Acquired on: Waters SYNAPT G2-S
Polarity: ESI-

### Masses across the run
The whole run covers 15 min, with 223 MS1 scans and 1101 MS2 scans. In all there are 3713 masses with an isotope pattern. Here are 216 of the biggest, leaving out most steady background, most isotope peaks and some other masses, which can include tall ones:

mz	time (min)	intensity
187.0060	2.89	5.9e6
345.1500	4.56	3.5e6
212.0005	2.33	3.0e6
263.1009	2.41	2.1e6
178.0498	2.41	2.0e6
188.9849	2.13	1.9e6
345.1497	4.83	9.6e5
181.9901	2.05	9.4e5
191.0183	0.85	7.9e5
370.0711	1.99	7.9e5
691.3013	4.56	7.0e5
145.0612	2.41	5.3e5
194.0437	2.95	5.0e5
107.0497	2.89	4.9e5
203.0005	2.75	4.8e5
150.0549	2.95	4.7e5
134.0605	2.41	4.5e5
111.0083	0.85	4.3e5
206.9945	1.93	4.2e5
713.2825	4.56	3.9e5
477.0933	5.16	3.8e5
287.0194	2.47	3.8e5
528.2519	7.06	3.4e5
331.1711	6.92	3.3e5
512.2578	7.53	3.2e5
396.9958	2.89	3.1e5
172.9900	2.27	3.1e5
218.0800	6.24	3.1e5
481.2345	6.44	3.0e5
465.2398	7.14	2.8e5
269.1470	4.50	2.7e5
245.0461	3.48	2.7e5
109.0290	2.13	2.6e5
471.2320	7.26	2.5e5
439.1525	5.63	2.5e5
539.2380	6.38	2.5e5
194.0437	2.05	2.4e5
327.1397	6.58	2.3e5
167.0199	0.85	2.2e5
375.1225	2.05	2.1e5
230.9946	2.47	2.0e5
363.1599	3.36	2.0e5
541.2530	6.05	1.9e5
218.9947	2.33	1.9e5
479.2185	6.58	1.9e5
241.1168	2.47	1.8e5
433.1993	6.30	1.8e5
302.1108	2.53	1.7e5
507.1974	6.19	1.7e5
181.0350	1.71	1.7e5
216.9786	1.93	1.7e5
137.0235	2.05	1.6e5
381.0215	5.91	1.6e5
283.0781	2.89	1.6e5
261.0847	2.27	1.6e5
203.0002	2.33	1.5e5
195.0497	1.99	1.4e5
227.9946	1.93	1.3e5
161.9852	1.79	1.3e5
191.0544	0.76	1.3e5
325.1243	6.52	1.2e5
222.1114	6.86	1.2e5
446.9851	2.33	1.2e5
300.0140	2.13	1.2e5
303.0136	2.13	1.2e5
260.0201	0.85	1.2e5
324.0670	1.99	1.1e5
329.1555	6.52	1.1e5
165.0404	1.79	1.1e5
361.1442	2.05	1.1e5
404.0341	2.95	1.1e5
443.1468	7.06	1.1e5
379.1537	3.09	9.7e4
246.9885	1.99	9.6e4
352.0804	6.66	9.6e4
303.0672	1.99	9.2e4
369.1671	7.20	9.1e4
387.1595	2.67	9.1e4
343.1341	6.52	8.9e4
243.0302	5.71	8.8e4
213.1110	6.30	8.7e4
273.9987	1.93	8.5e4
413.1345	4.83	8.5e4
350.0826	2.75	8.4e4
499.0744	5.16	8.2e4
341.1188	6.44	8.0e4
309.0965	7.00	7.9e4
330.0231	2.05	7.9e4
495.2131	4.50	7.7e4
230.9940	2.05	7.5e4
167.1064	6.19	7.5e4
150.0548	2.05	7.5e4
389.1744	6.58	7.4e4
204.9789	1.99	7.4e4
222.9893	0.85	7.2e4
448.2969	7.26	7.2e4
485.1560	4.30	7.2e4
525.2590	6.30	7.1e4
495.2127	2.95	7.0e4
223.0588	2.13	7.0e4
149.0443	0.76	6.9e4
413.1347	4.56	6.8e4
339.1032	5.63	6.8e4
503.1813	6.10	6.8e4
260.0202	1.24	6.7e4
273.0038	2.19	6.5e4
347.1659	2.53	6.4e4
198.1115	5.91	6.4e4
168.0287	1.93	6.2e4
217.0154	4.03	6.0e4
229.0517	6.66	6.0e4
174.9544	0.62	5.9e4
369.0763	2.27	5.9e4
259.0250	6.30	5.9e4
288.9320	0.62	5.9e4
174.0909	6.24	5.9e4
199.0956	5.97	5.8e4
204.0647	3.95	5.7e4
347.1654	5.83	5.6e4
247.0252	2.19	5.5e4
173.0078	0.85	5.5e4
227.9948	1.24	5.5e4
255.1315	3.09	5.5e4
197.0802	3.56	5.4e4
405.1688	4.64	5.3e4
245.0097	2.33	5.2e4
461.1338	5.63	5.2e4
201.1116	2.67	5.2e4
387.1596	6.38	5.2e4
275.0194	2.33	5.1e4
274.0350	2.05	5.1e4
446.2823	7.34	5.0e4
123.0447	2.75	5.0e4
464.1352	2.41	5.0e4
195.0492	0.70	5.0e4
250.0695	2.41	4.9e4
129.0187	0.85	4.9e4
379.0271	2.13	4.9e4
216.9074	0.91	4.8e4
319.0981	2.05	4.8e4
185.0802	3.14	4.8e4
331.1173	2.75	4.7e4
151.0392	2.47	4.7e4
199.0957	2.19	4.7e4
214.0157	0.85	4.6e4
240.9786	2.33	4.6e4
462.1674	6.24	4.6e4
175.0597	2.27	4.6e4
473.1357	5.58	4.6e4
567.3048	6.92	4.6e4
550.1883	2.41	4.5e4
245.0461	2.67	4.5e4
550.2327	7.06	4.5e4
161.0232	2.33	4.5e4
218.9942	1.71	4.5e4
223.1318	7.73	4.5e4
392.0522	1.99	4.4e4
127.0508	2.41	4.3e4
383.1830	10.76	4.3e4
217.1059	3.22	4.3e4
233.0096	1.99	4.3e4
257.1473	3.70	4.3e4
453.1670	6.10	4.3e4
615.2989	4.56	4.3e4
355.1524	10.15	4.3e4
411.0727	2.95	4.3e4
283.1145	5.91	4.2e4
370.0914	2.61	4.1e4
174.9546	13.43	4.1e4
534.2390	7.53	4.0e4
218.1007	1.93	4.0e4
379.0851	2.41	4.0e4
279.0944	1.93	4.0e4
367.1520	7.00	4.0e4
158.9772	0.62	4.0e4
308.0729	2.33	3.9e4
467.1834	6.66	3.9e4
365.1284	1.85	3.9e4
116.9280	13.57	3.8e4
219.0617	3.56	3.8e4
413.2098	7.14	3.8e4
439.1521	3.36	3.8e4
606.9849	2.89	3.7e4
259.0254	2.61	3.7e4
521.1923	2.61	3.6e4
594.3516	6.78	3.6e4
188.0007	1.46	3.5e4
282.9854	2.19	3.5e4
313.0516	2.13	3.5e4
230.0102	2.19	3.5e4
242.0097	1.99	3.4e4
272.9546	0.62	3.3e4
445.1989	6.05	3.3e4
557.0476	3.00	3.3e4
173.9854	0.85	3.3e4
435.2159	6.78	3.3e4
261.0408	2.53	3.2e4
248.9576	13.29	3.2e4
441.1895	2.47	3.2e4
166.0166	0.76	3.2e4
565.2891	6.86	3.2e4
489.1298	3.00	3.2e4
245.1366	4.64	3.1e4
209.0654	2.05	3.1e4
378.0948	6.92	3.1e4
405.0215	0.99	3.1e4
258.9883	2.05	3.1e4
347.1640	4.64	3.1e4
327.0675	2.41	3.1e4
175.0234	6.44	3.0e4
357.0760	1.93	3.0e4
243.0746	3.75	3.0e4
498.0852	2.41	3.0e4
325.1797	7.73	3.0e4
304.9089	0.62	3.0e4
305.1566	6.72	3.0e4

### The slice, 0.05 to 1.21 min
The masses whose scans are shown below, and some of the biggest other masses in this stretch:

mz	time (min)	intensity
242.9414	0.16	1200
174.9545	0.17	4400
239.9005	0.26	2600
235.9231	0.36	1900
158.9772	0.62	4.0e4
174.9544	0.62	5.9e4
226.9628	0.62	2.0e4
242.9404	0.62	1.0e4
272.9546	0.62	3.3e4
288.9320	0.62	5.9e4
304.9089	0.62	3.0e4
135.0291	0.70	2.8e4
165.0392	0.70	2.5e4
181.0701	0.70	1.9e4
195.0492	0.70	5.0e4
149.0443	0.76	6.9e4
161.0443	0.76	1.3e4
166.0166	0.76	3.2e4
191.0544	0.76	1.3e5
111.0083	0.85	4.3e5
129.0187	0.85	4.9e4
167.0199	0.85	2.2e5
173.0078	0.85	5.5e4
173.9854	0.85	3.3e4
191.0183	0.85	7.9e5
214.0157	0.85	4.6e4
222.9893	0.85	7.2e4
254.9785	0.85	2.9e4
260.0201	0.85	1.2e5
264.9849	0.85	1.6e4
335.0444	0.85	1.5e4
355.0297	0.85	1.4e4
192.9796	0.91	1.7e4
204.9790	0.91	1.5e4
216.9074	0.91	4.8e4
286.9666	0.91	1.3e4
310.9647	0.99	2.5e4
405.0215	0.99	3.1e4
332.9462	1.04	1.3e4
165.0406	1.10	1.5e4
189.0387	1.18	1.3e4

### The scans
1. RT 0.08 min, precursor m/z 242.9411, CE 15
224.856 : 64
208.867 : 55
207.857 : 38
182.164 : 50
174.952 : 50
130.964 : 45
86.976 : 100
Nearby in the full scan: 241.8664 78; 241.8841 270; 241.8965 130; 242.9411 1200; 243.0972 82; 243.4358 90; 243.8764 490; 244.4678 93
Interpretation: Reads as inorganic or metal-containing ion.

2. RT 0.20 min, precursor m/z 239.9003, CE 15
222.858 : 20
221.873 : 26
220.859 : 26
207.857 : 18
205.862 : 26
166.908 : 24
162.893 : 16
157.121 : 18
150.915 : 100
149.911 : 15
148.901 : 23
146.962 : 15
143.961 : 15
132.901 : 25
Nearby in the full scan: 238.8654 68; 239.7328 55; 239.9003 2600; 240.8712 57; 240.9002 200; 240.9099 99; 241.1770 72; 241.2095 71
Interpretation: Reads as inorganic or metal-containing ion. A better scan would help confirm this.

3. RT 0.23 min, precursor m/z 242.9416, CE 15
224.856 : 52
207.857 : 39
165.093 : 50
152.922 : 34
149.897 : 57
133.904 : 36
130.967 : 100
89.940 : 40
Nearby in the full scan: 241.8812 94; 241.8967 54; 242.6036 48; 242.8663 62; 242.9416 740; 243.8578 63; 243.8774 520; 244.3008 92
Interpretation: Reads as inorganic or metal-containing ion. A better scan would help confirm this.

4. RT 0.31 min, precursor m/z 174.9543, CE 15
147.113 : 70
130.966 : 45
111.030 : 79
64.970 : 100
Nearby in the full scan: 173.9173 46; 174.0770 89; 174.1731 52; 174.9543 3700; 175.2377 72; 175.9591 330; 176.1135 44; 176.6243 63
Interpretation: Reads as inorganic or metal-containing ion. A better scan would help confirm this.

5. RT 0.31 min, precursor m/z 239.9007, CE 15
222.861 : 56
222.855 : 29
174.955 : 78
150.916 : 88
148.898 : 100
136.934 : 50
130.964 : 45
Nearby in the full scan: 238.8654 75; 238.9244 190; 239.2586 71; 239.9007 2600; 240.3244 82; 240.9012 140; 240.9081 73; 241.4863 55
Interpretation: Reads as inorganic or metal-containing ion. A better scan would help confirm this.

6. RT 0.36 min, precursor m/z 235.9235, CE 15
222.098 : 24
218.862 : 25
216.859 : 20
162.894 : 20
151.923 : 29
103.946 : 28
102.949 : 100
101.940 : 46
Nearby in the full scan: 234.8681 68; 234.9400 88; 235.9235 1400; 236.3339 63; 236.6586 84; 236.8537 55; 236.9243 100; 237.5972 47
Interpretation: Reads as inorganic or metal-containing ion. A better scan would help confirm this.

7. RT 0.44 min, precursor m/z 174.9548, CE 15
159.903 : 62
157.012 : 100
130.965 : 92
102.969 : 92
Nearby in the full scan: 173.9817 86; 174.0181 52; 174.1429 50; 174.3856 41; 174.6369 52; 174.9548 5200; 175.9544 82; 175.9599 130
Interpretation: Reads as inorganic or metal-containing ion. A better scan would help confirm this.

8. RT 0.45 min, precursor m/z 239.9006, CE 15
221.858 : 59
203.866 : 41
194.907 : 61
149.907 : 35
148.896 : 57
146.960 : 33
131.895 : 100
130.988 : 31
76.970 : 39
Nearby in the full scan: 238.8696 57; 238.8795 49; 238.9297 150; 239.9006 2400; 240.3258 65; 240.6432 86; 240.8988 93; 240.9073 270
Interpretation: Reads as inorganic or metal-containing ion. A better scan would help confirm this.

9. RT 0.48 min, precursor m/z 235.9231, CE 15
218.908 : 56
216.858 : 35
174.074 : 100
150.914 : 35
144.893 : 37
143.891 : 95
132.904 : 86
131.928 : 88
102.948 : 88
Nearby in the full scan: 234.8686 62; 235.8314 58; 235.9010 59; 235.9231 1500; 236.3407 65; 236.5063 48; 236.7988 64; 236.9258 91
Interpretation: Reads as inorganic or metal-containing ion. A better scan would help confirm this.

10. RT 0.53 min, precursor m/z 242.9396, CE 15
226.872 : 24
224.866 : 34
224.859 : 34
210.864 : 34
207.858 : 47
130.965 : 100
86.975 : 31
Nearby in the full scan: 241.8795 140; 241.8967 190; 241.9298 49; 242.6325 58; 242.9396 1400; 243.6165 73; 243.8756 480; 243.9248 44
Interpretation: Reads as inorganic or metal-containing ion. A better scan would help confirm this.

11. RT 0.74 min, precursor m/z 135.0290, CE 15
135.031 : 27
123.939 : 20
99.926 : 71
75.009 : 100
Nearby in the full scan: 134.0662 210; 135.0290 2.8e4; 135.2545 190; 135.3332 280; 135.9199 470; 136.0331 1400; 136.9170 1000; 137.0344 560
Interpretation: Ion formula C4H7O5-; adduct and structure open.
Peaks: 135.031 = C4H7O5- (precursor); 75.009 = C2H3O3- loss of C2H4O2

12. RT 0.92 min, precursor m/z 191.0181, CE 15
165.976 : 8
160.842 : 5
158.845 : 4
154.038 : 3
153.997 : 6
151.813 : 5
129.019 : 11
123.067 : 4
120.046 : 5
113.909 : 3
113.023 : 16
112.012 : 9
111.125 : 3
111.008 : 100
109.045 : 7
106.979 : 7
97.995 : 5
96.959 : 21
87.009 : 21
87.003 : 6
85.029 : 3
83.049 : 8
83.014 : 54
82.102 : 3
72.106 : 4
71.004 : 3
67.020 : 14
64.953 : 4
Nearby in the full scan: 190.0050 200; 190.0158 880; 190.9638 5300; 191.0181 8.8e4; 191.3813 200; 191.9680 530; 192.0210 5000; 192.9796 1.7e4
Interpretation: [M-H]- of C6H8O7; best candidate, uncertain: Citric acid, O=C(O)CC(O)(CC(=O)O)C(=O)O. A better scan would help confirm this.
Peaks: 129.019 = C5H5O4- loss of CH2O3; 113.023 = C5H5O3- loss of CH2O4; 111.008 = C5H3O3- loss of CH4O4; 87.009 = C3H3O3-; 83.014 = C4H3O2-; 67.020 = C4H3O-
Structure candidates for C6H8O7 [M-H]-, most likely first: Citric acid, O=C(O)CC(O)(CC(=O)O)C(=O)O 53%; 2-(dioxiran-3-ylmethyl)-2-hydroxybutanedioic acid, O=C(O)CC(O)(CC1OO1)C(=O)O 7%; 2-(1-hydroperoxyethenyl)-2-hydroxybutanedioic acid, C=C(OO)C(O)(CC(=O)O)C(=O)O 3%; other 37%

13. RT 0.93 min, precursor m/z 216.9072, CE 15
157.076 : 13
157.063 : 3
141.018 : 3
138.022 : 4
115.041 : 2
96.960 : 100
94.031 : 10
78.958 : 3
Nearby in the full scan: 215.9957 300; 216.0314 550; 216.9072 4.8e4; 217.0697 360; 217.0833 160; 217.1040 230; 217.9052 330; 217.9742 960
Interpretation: Reads as inorganic or metal-containing ion. A better scan would help confirm this.

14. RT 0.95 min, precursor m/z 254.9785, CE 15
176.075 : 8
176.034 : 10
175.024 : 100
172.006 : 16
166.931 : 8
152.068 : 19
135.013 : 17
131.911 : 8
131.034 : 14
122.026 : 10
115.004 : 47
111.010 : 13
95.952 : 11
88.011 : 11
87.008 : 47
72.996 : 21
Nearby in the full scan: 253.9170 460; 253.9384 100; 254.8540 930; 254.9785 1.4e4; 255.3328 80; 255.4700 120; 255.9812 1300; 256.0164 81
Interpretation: Ranked ion formulas (unconfirmed): C10H7O4S2-, score 0.61. If right, neutral C10H8O4S2, [M-H]-. Assuming C10H7O4S2-: assigned ions: 175.024 C10H7OS-, 115.004 C4H3O4-, 111.010 C5H3O3-, 87.008 C3H3O3-. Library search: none.

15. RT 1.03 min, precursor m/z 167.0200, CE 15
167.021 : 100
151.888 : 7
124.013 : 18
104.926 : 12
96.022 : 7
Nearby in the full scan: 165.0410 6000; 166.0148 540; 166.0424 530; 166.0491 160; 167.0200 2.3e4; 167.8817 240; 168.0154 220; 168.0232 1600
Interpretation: Ion formula C5H3N4O3-; adduct and structure open. A better scan would help confirm this.

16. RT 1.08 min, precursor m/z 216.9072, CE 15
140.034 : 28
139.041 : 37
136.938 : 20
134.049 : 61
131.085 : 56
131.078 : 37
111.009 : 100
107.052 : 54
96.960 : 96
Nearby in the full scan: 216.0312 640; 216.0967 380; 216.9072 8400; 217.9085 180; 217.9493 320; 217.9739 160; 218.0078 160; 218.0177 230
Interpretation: Reads as inorganic or metal-containing ion. A better scan would help confirm this.

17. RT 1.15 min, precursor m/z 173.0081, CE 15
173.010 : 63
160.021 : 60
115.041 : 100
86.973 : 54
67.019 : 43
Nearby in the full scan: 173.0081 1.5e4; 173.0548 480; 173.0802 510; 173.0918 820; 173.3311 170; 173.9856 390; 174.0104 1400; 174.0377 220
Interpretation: Ion formula C6H5O6-; adduct and structure open. A better scan would help confirm this. Some main peaks are unassigned, so the spectrum may be mixed.

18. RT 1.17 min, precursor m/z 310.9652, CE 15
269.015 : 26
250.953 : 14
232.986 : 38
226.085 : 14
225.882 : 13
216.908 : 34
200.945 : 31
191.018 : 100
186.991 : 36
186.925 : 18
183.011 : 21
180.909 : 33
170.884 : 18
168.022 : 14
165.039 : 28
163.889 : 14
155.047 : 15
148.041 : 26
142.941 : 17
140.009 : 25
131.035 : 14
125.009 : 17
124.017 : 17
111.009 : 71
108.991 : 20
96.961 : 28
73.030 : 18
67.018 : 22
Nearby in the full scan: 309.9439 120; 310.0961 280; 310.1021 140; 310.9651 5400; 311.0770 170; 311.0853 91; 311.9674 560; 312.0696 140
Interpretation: Formula: undetermined. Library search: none.

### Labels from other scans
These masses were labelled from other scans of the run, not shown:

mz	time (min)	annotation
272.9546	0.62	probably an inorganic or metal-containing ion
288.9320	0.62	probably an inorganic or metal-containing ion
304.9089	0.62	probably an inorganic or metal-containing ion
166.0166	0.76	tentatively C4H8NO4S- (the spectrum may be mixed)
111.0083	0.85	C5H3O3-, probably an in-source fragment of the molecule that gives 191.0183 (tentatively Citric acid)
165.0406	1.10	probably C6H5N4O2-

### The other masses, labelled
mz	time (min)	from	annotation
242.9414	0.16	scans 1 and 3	probably an inorganic or metal-containing ion
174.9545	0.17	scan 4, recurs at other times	probably an inorganic or metal-containing ion (perhaps background, or a peak's tail)
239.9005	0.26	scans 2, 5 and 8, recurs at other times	probably an inorganic or metal-containing ion (perhaps background, or a peak's tail)
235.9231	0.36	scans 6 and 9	probably an inorganic or metal-containing ion
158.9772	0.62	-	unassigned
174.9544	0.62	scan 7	probably an inorganic or metal-containing ion
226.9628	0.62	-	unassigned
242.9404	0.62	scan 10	probably an inorganic or metal-containing ion
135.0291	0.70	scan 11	C4H7O5-
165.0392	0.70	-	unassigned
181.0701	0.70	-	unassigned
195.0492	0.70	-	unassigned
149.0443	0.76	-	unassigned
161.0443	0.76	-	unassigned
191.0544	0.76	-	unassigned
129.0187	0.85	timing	probably an in-source fragment of the molecule that gives 191.0183 (tentatively Citric acid)
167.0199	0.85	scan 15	probably C5H3N4O3-
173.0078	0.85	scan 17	probably C6H5O6- (the spectrum may be mixed)
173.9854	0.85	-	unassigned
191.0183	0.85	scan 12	tentatively Citric acid, C6H8O7 [M-H]-
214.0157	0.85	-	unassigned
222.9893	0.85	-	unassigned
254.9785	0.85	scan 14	unassigned
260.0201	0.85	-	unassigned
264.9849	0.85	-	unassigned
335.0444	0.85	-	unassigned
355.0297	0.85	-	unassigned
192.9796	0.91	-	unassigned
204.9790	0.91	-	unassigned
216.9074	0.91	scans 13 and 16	probably an inorganic or metal-containing ion
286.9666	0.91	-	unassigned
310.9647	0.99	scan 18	unassigned
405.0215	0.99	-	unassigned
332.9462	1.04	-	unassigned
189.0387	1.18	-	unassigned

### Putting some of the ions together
- At 0.85 min, 3 masses probably come from one molecule, tentatively Citric acid (C6H8O7): 191.0183 [M-H]-, 111.0083 fragment and 129.0187 fragment.